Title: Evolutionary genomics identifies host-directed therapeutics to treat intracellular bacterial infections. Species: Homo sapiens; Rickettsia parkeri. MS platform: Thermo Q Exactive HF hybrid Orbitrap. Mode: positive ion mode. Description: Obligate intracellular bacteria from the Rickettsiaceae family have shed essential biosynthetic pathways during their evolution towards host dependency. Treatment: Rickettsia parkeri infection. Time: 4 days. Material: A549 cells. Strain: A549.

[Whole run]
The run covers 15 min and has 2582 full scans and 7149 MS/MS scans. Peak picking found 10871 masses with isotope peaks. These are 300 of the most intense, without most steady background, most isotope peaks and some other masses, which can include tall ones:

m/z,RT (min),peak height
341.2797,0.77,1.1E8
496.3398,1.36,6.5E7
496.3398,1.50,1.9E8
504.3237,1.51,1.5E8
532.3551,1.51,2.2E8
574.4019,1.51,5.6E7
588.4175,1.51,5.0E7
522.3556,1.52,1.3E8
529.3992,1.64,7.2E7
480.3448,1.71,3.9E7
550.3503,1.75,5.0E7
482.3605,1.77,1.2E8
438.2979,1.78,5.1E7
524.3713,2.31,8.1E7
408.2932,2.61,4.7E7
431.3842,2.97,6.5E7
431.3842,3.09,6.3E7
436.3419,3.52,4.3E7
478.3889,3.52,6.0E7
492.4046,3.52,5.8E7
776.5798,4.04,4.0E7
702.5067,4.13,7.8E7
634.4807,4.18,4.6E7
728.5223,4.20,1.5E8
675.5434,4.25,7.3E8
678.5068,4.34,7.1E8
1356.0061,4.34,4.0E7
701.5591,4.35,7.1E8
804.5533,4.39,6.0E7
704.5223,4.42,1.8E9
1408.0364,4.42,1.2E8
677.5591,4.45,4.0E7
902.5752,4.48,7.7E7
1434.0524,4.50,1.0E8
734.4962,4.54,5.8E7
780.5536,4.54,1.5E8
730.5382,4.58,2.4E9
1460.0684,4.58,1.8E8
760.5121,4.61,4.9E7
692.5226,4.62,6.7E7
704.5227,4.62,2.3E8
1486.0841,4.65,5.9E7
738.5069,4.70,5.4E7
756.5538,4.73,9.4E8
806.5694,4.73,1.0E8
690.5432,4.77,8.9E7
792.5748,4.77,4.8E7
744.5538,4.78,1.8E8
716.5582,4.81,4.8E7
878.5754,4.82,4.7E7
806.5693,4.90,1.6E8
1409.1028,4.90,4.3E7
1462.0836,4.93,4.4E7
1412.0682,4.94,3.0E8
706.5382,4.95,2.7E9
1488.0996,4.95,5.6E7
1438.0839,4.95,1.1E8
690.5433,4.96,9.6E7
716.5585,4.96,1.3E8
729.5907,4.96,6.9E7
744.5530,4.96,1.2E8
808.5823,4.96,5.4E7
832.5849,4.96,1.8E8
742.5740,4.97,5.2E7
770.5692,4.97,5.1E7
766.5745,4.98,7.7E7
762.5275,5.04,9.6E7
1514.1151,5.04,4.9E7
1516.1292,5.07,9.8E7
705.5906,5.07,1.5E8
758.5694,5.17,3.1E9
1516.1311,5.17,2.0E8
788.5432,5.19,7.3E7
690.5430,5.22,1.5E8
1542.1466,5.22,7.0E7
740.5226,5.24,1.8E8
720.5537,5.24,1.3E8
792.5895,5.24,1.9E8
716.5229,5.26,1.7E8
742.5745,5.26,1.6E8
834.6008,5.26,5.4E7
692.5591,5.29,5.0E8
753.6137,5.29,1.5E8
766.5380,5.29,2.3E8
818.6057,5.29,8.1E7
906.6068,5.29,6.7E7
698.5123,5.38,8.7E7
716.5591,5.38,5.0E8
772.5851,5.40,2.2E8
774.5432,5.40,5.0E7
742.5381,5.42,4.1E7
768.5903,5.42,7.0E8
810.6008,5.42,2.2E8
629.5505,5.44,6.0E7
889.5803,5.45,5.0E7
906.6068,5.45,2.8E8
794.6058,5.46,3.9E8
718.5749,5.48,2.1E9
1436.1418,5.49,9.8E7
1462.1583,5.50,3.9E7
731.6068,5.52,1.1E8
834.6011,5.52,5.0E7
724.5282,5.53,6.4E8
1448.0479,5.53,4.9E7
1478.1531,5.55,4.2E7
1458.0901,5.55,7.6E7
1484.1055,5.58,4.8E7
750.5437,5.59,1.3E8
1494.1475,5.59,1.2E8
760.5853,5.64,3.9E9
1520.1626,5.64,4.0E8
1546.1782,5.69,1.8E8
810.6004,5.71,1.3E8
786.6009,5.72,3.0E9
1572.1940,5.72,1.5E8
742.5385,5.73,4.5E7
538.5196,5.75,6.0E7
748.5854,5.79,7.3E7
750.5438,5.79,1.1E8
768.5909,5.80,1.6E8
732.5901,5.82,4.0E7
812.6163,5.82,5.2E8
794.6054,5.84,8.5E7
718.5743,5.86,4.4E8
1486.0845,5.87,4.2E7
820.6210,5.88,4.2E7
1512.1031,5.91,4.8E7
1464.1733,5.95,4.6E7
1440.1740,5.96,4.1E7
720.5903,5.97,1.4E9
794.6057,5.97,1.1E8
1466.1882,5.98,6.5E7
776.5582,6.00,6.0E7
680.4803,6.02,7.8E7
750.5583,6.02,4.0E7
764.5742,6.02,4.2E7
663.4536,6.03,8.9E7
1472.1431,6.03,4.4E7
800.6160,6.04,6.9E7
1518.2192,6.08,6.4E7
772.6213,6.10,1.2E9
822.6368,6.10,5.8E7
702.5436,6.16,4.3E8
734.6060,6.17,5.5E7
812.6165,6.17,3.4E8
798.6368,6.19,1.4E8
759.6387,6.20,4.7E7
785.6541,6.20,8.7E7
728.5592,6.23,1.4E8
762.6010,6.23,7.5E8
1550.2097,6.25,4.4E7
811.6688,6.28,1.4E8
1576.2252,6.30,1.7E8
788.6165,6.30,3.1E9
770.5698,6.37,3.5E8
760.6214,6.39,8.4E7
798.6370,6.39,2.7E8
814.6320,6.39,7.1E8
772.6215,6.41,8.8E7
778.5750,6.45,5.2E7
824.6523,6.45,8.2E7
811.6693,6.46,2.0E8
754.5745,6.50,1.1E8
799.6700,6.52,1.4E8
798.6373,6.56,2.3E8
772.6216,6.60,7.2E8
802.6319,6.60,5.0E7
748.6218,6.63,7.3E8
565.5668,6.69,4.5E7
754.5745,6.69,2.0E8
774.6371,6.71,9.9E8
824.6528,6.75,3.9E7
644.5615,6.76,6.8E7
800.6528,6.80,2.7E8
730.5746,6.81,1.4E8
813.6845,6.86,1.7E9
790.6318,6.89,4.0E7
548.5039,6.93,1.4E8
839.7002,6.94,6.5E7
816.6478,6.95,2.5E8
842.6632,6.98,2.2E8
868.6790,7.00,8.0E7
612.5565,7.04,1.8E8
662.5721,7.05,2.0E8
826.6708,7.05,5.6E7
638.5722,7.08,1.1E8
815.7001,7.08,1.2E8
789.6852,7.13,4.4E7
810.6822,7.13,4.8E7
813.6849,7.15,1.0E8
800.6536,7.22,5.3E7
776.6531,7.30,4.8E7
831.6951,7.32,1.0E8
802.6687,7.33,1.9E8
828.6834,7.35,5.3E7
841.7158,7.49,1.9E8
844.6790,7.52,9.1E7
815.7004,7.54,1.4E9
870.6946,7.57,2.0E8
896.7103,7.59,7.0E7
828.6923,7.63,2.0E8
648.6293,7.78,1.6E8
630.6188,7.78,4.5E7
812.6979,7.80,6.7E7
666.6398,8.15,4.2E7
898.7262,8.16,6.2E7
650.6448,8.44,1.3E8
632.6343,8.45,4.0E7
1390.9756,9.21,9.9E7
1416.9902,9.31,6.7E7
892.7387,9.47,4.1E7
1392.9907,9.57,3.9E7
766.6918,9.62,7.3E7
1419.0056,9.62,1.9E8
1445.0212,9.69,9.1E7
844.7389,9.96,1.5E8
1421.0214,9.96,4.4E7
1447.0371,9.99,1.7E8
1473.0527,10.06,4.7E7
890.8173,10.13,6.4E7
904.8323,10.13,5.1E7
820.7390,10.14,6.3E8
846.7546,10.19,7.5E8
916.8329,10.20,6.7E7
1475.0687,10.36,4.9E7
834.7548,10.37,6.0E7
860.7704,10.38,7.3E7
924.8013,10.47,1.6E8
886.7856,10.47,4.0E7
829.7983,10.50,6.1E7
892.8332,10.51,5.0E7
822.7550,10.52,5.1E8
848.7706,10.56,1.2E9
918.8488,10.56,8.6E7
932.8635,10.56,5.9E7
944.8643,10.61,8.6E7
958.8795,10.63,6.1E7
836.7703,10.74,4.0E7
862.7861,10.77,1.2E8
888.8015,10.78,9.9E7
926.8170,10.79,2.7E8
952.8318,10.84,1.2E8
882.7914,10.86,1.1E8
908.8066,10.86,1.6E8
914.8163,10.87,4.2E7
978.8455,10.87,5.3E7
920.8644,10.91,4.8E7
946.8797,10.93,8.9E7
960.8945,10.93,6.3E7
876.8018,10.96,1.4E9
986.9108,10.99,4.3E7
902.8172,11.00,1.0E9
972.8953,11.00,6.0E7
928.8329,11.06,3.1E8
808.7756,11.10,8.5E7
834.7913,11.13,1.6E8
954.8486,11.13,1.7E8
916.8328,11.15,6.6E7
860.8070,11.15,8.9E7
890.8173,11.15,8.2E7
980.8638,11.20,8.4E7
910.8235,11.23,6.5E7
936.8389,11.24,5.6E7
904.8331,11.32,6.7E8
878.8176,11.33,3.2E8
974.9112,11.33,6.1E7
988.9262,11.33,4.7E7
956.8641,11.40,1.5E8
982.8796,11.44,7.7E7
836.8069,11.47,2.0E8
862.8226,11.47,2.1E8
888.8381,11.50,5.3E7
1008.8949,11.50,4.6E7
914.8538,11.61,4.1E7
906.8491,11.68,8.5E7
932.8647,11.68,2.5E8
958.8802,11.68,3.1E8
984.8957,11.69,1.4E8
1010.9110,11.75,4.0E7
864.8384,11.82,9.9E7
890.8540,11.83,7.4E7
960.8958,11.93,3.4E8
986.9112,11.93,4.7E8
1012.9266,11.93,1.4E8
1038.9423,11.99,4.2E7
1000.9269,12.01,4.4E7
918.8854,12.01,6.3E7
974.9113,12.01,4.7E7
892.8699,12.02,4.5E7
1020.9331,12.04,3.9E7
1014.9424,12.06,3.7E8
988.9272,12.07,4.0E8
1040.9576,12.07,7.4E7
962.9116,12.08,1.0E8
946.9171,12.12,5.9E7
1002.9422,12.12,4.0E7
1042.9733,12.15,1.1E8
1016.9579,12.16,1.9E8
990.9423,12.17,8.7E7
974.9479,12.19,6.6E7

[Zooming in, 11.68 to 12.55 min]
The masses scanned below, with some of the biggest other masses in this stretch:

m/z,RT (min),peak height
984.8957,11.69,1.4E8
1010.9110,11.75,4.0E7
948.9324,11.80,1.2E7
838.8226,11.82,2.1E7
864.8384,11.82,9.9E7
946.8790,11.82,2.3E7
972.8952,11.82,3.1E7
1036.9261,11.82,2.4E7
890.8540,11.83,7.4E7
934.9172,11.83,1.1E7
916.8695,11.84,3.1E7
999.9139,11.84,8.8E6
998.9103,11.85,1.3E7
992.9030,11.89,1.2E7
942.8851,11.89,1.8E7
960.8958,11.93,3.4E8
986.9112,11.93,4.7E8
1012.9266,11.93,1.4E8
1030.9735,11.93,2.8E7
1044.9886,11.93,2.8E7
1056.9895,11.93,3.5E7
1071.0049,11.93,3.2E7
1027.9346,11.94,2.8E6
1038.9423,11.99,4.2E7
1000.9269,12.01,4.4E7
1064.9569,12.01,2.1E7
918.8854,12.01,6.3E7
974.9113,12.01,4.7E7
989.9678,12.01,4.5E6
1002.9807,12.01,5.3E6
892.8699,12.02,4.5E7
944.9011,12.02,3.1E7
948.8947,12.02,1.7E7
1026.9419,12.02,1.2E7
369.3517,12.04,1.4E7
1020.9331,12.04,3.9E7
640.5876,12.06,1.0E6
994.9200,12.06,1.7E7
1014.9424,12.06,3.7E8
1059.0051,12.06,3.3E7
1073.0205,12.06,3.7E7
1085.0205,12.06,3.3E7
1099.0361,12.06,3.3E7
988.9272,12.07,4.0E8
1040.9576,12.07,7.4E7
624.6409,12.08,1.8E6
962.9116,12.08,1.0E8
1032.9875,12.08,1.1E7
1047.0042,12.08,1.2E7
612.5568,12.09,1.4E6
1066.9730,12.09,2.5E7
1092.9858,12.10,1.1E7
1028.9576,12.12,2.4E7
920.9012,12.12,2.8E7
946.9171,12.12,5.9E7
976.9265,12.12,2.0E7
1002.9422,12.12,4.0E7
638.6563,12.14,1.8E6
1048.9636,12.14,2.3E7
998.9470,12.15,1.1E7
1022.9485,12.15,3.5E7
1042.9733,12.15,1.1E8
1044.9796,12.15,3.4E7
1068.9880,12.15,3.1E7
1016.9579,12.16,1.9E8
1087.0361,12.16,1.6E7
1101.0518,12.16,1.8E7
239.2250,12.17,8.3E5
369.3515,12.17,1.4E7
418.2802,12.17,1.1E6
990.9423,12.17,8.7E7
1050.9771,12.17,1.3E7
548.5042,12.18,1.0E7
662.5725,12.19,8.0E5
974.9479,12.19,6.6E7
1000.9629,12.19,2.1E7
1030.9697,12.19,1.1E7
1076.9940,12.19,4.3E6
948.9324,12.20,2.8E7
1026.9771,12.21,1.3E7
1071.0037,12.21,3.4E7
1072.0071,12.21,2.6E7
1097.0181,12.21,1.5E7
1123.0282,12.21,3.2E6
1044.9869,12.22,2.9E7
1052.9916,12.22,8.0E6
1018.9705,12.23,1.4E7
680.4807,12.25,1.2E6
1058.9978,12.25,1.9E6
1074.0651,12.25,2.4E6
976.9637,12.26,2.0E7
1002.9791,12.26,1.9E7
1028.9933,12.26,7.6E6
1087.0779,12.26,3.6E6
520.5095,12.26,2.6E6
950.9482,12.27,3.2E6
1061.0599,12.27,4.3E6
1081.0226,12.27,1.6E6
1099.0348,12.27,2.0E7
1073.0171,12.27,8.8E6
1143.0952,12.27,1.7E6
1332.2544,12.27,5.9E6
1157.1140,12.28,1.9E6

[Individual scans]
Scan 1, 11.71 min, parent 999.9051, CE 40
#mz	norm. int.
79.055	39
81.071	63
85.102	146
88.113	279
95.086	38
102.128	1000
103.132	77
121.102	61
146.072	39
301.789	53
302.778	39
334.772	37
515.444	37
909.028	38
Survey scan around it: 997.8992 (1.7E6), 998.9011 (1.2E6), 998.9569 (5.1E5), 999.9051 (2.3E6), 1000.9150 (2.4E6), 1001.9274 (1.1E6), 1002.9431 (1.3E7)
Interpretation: By mass alone: 121.102 C9H13+, 102.128 C6H16N+, 88.113 C5H14N+, 85.102 C6H13+, 81.071 C6H9+.

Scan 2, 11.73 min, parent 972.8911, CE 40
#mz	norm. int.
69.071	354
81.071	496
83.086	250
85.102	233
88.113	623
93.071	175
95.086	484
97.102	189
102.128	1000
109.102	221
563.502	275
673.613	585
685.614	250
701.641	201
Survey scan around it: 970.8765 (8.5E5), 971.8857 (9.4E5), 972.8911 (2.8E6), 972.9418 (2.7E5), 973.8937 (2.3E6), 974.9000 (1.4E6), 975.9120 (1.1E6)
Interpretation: The ion is C62H118NO6+. Confidence 0.98.
Fragment ions: 69.071 = C5H9+ | 81.071 = C6H9+ | 83.086 = C6H11+ | 85.102 = C6H13+ | 93.071 = C7H9+ | 95.086 = C7H11+ | 97.102 = C7H13+ | 109.102 = C8H13+

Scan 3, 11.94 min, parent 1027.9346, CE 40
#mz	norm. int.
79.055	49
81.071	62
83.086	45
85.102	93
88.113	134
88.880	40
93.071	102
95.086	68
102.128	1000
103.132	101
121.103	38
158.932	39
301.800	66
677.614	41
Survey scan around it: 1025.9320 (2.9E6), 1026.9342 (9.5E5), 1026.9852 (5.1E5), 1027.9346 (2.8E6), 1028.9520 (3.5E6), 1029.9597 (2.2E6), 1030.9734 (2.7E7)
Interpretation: Tentative composition C65H123N2O6+. This ion alone may not settle the call. Confidence 0.87.
Fragment ions: 79.055 = C6H7+ | 81.071 = C6H9+ | 83.086 = C6H11+ | 85.102 = C6H13+ | 88.113 = C5H14N+ | 93.071 = C7H9+ | 95.086 = C7H11+ | 102.128 = C6H16N+ | 677.614 = C43H81O5+

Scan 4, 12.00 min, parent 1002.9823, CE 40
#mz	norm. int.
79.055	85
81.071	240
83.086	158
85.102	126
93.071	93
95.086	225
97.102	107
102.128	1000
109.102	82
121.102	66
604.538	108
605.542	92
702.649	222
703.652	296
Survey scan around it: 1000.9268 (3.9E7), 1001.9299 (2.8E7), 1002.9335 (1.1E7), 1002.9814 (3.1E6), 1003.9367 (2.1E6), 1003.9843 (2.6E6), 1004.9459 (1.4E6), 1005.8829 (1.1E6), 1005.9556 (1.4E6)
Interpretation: By mass alone: 121.102 C9H13+, 109.102 C8H13+, 102.128 C6H16N+, 97.102 C7H13+, 95.086 C7H11+, 93.071 C7H9+, 85.102 C6H13+, 83.086 C6H11+, 81.071 C6H9+, 79.055 C6H7+. The spectrum may be mixed.

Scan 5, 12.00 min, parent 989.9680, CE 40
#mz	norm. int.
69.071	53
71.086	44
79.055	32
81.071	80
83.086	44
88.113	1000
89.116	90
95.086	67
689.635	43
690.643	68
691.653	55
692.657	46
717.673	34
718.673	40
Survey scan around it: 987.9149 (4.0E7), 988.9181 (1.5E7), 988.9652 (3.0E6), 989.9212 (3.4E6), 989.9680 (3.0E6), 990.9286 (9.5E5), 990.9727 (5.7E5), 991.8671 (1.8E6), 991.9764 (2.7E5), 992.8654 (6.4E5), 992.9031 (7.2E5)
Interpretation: By mass alone: 95.086 C7H11+, 88.113 C5H14N+, 81.071 C6H9+, 69.071 C5H9+. The spectrum may be mixed.

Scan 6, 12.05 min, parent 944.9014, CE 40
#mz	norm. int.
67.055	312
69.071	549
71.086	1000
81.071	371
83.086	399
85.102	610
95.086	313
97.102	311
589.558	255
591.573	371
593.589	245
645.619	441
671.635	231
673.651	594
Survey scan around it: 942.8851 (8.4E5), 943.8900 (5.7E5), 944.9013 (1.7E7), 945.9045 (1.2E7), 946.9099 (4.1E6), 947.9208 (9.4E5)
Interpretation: Tentative composition C61H118NO5+.
Fragment ions: 67.055 = C5H7+ | 69.071 = C5H9+ | 71.086 = C5H11+ | 81.071 = C6H9+ | 83.086 = C6H11+ | 85.102 = C6H13+ | 95.086 = C7H11+ | 97.102 = C7H13+ | 589.558 = C39H73O3+ | 591.573 = C39H75O3+ | 593.589 = C39H77O3+

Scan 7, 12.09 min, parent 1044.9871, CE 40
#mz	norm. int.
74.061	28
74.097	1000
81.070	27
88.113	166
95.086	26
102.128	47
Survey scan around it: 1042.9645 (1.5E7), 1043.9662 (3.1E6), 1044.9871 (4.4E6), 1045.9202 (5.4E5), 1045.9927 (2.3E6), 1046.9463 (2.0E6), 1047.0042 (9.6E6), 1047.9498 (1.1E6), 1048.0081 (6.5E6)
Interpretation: The ion is C67H130NO6+. Confidence 0.96. Class: Glycerolipids. A better scan would help confirm this.

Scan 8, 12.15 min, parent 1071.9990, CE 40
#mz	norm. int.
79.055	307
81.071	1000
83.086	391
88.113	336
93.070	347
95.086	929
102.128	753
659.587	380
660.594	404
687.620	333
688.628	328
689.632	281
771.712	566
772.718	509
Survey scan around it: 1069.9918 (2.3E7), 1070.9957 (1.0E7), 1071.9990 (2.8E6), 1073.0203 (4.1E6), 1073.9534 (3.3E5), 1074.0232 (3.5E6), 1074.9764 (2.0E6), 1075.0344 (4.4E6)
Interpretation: Tentative composition C68H131N2O6+. This ion alone may not settle the call. Confidence 0.75.
Fragment ions: 79.055 = C6H7+ | 81.071 = C6H9+ | 83.086 = C6H11+ | 88.113 = C5H14N+ | 93.070 = C7H9+ | 95.086 = C7H11+ | 102.128 = C6H16N+ | 659.587 = C42H77NO4+• | 687.620 = C44H81NO4+• | 688.628 = C44H82NO4+ | 771.712 = C50H93NO4+•

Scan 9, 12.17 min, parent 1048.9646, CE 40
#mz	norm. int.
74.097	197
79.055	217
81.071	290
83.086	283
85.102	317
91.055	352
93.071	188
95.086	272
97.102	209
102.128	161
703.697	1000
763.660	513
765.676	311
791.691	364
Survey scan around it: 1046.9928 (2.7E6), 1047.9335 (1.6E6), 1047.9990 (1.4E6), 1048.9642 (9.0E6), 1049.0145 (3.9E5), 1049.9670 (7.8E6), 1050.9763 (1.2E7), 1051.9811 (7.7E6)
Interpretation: By mass alone: 102.128 C6H16N+, 97.102 C7H13+, 95.086 C7H11+, 93.071 C7H9+, 91.055 C7H7+, 85.102 C6H13+, 83.086 C6H11+, 81.071 C6H9+, 79.055 C6H7+, 74.097 C4H12N+.

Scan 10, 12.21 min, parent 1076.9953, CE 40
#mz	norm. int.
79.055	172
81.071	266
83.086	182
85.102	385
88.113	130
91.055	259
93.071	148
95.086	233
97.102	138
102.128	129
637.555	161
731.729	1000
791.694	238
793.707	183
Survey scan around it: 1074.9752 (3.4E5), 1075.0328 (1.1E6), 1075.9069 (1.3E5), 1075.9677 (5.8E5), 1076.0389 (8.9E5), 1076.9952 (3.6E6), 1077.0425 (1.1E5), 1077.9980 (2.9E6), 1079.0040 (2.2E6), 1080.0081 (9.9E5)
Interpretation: By mass alone: 102.128 C6H16N+, 97.102 C7H13+, 95.086 C7H11+, 93.071 C7H9+, 91.055 C7H7+, 88.113 C5H14N+, 85.102 C6H13+, 83.086 C6H11+, 81.071 C6H9+, 79.055 C6H7+.

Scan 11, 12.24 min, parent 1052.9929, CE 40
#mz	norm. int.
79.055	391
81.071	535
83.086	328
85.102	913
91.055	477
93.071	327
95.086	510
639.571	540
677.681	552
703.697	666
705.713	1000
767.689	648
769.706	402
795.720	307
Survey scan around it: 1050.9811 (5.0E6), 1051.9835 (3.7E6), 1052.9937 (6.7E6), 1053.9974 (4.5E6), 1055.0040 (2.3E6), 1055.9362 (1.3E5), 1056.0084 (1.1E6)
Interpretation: Tentative composition C69H130NO5+.

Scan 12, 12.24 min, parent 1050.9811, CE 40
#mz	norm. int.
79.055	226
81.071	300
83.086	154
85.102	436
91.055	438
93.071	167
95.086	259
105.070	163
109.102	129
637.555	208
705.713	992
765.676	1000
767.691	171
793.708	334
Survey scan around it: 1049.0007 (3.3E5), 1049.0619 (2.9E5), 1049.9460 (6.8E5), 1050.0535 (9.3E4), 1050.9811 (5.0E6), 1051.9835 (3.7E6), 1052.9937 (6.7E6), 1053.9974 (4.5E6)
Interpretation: The ion is C69H128NO5+.

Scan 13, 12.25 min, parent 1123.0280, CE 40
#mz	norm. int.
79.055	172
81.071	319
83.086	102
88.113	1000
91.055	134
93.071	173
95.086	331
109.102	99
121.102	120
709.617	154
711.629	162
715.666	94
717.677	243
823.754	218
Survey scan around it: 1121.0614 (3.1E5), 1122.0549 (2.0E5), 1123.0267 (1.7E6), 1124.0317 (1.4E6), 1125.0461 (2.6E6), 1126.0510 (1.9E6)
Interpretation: By mass alone: 121.102 C9H13+, 109.102 C8H13+, 95.086 C7H11+, 93.071 C7H9+, 91.055 C7H7+, 88.113 C5H14N+, 83.086 C6H11+, 81.071 C6H9+, 79.055 C6H7+.

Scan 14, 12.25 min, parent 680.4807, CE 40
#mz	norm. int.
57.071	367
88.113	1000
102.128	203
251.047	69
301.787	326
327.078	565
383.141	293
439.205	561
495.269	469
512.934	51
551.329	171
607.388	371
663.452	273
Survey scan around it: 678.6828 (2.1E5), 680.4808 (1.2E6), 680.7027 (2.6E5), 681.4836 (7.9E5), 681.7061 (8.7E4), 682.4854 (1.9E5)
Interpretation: Tentative composition C42H67NO4P+. Confidence 0.55.
Fragment ions: 57.071 = C4H9+ | 439.205 = C26H32O4P+ | 495.269 = C30H40O4P+

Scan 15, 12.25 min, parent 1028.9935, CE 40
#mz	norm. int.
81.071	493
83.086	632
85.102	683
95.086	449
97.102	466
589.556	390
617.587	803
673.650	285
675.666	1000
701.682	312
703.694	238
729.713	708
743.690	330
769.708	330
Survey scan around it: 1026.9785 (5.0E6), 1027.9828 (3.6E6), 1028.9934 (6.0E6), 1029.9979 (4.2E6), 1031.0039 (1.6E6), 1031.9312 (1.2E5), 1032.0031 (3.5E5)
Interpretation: Tentative composition C67H130NO5+.

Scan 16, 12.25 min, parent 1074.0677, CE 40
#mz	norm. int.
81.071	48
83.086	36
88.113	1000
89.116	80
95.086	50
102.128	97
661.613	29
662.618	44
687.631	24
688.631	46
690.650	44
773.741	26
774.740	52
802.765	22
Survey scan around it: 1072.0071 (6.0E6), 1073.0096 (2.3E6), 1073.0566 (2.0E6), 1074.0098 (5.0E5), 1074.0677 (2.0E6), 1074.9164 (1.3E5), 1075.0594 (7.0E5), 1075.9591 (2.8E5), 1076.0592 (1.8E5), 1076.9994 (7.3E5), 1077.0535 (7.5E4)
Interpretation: By mass alone: 102.128 C6H16N+, 88.113 C5H14N+.

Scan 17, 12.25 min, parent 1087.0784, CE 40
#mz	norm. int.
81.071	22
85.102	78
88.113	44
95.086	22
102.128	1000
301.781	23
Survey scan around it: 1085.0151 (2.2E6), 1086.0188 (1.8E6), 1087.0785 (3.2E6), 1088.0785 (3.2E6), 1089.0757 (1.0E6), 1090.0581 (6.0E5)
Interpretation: By mass alone: 102.128 C6H16N+, 85.102 C6H13+.

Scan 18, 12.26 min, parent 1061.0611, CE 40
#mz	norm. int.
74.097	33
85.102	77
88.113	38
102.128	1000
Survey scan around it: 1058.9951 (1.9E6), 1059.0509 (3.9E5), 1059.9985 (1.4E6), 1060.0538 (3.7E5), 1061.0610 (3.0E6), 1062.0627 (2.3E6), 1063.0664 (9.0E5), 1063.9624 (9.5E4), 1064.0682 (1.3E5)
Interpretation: By mass alone: 102.128 C6H16N+, 85.102 C6H13+.

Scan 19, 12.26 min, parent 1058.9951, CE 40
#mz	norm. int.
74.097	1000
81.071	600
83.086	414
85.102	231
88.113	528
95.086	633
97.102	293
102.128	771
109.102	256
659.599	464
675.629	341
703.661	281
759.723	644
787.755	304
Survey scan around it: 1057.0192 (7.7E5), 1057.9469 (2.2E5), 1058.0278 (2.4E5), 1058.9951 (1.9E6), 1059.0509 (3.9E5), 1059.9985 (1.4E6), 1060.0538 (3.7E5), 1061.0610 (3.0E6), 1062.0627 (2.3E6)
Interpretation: By mass alone: 109.102 C8H13+, 102.128 C6H16N+, 97.102 C7H13+, 95.086 C7H11+, 88.113 C5H14N+, 85.102 C6H13+, 83.086 C6H11+, 81.071 C6H9+, 74.097 C4H12N+.

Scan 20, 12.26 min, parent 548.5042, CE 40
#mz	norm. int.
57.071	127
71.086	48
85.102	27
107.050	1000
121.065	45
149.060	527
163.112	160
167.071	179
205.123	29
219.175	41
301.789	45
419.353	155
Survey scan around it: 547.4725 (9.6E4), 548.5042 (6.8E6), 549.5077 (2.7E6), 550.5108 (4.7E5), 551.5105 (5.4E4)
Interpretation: Likely Irganox 1076, CCCCCCCCCCCCCCCCCCOC(=O)CCc1cc(C(C)(C)C)c(O)c(C(C)(C)C)c1 or a close isomer (C35H62O3, [M+NH4]+). Confidence 0.82.
Fragment ions: 57.071 = C4H9+ | 71.086 = C5H11+ | 107.050 = C7H7O+ | 121.065 = C8H9O+ | 149.060 = C9H9O2+ | 163.112 = C11H15O+ | 167.071 = C9H11O3+ | 219.175 = C15H23O+

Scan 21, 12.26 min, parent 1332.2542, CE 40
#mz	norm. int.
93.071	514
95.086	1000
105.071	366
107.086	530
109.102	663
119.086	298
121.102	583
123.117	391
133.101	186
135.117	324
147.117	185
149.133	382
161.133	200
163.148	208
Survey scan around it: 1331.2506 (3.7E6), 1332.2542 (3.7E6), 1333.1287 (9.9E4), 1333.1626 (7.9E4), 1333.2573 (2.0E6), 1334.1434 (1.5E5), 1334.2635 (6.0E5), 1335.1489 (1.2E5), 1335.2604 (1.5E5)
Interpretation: By mass alone: 123.117 C9H15+, 121.102 C9H13+, 119.086 C9H11+, 109.102 C8H13+, 107.086 C8H11+, 105.071 C8H9+, 95.086 C7H11+, 93.071 C7H9+.

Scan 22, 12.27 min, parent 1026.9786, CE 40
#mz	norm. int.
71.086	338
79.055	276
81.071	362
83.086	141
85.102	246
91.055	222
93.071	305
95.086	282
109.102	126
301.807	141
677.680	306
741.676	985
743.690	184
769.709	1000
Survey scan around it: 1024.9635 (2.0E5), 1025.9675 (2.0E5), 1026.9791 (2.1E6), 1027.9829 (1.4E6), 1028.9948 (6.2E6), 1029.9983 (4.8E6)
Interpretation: Tentative composition C67H128NO5+.

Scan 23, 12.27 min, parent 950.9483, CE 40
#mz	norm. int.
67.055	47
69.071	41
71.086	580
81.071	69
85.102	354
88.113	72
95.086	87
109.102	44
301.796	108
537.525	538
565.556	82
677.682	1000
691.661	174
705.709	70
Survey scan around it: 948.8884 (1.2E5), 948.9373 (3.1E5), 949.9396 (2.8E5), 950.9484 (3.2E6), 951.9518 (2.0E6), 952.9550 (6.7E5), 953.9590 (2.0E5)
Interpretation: Tentative composition C61H124NO5+.

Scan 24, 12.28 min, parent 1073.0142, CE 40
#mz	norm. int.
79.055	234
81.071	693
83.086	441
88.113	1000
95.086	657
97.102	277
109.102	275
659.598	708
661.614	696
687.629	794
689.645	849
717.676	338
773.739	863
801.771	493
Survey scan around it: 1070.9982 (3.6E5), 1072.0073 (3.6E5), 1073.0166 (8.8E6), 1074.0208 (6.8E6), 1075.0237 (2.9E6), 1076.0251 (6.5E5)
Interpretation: Tentative composition C69H132NO6+. What was isolated is the M+2 isotope of that ion.

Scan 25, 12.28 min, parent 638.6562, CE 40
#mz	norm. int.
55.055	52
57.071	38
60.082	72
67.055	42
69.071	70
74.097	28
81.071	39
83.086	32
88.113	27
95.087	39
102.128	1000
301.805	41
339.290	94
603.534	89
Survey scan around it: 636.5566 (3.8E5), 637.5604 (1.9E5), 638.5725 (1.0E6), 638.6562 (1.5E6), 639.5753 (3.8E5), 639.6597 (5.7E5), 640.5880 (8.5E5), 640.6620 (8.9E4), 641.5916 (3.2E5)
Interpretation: Ranked ion formulas (unconfirmed): C40H84N3O2+, score 0.31. By mass alone: 102.128 C6H16N+, 69.071 C5H9+.

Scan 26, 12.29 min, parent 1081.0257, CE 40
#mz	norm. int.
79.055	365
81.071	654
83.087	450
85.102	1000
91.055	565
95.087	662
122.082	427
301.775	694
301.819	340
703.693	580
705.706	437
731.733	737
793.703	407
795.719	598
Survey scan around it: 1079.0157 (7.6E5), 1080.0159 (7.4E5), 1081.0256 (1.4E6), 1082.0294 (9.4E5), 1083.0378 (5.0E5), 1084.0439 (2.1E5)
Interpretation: Tentative composition C71H134NO5+. This ion alone may not settle the call. Confidence 0.82.
Fragment ions: 79.055 = C6H7+ | 81.071 = C6H9+ | 83.087 = C6H11+ | 85.102 = C6H13+ | 91.055 = C7H7+ | 95.087 = C7H11+ | 122.082 = C4H12NO3+ | 731.733 = C49H95O3+

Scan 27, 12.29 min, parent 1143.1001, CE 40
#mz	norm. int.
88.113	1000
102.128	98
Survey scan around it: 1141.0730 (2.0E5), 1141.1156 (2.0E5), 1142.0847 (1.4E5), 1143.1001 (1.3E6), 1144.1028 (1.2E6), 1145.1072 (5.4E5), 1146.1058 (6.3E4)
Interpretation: By mass alone: 102.128 C6H16N+, 88.113 C5H14N+.

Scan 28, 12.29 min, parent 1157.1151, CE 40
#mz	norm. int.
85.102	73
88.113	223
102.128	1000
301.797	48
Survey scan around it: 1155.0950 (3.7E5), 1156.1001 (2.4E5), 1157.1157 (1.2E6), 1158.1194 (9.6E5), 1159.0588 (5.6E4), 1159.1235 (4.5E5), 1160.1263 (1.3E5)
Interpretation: Tentative composition C75H146NO6+. Confidence 0.79.
Fragment ions: 85.102 = C6H13+

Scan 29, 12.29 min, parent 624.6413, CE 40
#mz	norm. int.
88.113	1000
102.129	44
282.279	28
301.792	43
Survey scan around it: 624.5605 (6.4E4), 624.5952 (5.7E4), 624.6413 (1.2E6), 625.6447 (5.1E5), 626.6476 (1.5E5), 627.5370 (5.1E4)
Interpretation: Ranked ion formulas (unconfirmed): C39H82N3O2+, score 0.24. By mass alone: 88.113 C5H14N+.

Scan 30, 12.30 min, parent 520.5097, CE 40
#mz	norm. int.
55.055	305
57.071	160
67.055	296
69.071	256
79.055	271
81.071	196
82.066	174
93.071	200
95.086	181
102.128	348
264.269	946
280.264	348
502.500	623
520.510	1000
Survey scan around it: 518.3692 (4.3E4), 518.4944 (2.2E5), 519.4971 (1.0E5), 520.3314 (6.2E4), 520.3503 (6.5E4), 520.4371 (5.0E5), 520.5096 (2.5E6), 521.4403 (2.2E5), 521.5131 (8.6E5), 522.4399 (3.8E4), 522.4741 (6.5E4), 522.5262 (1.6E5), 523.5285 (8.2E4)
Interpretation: The ion is C34H66NO2+. Confidence 0.99.
Fragment ions: 55.055 = C4H7+ | 57.071 = C4H9+ | 67.055 = C5H7+ | 69.071 = C5H9+ | 79.055 = C6H7+ | 81.071 = C6H9+ | 82.066 = C5H8N+ | 93.071 = C7H9+ | 95.086 = C7H11+ | 102.128 = C6H16N+ | 502.500 = C34H64NO+ (loss of H2O) | 520.510 = C34H66NO2+ (precursor)

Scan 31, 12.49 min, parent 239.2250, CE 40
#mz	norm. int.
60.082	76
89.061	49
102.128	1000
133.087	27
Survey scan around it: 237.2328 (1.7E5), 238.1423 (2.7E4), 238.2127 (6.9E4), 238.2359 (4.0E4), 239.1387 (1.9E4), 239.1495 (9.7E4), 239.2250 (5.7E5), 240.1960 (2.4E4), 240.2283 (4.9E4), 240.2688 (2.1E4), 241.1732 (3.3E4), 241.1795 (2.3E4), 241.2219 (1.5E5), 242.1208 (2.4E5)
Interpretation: By mass alone: 102.128 C6H16N+, 60.082 C3H10N+.

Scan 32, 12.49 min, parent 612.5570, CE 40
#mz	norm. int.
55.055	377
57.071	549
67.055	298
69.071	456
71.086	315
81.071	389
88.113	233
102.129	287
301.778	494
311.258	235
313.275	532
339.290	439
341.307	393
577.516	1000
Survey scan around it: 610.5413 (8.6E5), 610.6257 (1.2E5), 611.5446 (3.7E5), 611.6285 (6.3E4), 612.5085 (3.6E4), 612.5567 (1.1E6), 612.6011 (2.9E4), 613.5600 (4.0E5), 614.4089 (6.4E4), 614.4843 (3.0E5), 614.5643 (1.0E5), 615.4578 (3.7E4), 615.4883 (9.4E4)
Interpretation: The ion is C37H74NO5+. Confidence 1.00.
Fragment ions: 55.055 = C4H7+ | 57.071 = C4H9+ | 67.055 = C5H7+ | 69.071 = C5H9+ | 71.086 = C5H11+ | 81.071 = C6H9+ | 313.275 = C19H37O3+ | 341.307 = C21H41O3+

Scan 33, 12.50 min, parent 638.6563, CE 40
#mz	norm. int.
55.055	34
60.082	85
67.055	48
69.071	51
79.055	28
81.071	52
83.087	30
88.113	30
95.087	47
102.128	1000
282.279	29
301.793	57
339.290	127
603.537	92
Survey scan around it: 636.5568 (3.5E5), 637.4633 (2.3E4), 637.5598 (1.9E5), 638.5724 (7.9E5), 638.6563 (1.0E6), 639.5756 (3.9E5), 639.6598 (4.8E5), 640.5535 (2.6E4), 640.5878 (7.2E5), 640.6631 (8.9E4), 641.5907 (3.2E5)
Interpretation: Ranked ion formulas (unconfirmed): C40H84N3O2+, score 0.34. By mass alone: 102.128 C6H16N+, 81.071 C6H9+, 60.082 C3H10N+.

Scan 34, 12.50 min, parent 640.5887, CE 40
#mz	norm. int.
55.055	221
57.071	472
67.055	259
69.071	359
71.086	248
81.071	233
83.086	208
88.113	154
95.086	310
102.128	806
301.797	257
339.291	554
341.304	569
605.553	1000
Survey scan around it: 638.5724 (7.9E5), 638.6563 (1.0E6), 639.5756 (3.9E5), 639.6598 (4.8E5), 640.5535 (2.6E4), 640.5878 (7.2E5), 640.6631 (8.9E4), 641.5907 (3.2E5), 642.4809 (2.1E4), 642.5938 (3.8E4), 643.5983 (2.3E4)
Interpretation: The ion is C39H78NO5+. A better scan would help confirm this. Confidence 0.98.
Fragment ions: 55.055 = C4H7+ | 57.071 = C4H9+ | 67.055 = C5H7+ | 69.071 = C5H9+ | 71.086 = C5H11+ | 81.071 = C6H9+ | 83.086 = C6H11+ | 95.086 = C7H11+ | 339.291 = C21H39O3+ | 605.553 = C39H73O4+ (loss of H2O + NH3)

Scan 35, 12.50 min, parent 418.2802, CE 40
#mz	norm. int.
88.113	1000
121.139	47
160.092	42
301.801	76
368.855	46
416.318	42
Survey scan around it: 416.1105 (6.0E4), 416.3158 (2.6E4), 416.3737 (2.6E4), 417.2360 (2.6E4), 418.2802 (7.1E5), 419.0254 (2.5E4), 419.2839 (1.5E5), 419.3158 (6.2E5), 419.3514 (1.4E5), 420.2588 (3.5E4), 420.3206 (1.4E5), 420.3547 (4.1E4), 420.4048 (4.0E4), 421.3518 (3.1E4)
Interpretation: Tentative composition C21H40NO7+. A better scan would help confirm this. Confidence 0.70.
Fragment ions: 88.113 = C5H14N+

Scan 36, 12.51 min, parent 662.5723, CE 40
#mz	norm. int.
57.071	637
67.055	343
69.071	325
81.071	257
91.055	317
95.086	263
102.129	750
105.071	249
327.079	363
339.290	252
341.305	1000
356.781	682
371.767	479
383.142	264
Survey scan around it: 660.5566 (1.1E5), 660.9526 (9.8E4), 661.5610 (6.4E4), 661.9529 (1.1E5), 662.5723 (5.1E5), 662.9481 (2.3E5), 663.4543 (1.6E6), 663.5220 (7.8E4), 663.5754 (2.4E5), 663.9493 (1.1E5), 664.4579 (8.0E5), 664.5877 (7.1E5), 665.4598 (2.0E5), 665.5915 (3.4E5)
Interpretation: The ion is C41H76NO5+. Confidence 0.95.
Fragment ions: 57.071 = C4H9+ | 67.055 = C5H7+ | 69.071 = C5H9+ | 81.071 = C6H9+ | 91.055 = C7H7+ | 95.086 = C7H11+ | 105.071 = C8H9+ | 339.290 = C21H39O3+

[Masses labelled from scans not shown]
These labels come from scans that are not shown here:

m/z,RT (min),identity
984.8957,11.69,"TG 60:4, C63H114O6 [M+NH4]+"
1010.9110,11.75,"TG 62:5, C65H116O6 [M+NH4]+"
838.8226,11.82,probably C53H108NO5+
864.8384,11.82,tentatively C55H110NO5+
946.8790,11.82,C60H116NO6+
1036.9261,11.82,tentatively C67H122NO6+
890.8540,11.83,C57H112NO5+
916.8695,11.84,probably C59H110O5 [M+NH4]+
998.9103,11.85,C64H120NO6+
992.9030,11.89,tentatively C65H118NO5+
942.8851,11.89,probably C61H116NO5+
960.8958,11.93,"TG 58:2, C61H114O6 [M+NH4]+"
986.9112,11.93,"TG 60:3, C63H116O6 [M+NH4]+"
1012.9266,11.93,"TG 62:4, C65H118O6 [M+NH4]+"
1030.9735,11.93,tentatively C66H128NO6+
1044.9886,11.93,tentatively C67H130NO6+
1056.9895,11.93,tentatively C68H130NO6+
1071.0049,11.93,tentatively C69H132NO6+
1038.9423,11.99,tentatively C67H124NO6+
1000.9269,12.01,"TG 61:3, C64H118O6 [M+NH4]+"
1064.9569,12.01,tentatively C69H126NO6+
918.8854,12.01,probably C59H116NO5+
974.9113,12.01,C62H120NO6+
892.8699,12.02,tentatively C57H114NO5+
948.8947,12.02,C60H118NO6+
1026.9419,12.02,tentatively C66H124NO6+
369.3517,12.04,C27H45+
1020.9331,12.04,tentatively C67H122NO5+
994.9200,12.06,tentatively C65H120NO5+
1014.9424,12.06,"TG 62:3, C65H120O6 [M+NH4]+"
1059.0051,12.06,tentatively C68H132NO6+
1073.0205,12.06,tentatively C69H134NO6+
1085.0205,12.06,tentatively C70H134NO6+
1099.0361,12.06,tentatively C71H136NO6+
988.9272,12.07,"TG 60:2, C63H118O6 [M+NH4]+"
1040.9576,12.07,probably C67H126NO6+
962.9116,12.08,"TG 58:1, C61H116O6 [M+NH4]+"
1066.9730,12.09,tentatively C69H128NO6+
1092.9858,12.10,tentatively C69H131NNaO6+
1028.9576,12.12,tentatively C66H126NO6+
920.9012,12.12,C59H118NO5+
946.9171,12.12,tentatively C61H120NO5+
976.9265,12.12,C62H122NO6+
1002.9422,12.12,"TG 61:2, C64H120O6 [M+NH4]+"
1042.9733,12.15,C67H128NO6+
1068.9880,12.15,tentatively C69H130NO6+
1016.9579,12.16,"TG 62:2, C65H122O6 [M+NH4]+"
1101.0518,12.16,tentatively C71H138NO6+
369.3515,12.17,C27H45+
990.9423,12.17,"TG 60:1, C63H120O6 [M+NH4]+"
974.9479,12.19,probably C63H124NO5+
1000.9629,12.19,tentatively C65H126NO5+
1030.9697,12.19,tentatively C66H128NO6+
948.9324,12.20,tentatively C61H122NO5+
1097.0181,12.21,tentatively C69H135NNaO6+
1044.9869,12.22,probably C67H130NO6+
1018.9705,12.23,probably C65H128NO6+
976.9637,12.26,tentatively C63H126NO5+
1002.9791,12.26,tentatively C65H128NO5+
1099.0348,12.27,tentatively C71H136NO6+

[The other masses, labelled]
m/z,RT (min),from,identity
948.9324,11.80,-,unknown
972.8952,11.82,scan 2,C62H118NO6+
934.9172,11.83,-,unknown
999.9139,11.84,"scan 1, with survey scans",probably an isotope peak of 998.9103
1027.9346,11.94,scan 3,tentatively C65H123N2O6+
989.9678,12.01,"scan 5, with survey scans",probably an isotope peak of 988.9649
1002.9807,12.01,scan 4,unknown
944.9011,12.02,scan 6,tentatively C61H118NO5+
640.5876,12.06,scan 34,probably C39H78NO5+
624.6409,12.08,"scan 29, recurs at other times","unknown (perhaps background, or a peak's tail)"
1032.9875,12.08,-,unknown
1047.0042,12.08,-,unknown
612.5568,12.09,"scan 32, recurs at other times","C37H74NO5+ (perhaps background, or a peak's tail)"
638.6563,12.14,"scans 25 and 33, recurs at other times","unknown (perhaps background, or a peak's tail)"
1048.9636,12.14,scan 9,unknown
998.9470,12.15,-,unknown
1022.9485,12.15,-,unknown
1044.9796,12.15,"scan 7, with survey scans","probably an isotope peak of 1042.9733, and not the ion that its scan alone suggests"
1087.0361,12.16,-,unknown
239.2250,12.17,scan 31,unknown
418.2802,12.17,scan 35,tentatively C21H40NO7+
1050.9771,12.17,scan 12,probably C69H128NO5+
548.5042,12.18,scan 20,"likely Irganox 1076 or an isomer, C35H62O3 [M+NH4]+, usually a lab contaminant"
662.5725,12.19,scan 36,C41H76NO5+
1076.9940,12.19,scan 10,unknown
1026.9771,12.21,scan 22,tentatively C67H128NO5+
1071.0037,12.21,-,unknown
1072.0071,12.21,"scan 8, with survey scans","probably an isotope peak of 1071.0037, and not the ion that its scan alone suggests"
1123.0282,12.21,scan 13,unknown
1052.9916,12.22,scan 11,tentatively C69H130NO5+
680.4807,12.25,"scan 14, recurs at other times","tentatively C42H67NO4P+ (perhaps background, or a peak's tail)"
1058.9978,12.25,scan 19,unknown
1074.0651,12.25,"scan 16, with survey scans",probably an isotope peak of 1073.0591
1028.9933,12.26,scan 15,tentatively C67H130NO5+
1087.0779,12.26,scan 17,unknown
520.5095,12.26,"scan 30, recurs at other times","C34H66NO2+ (perhaps background, or a peak's tail)"
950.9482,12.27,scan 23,tentatively C61H124NO5+
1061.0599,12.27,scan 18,unknown
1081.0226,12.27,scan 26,tentatively C71H134NO5+
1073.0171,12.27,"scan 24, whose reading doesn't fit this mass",unknown
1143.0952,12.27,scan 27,unknown
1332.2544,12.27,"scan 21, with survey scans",probably an isotope peak of 1331.2510
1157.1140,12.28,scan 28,tentatively C75H146NO6+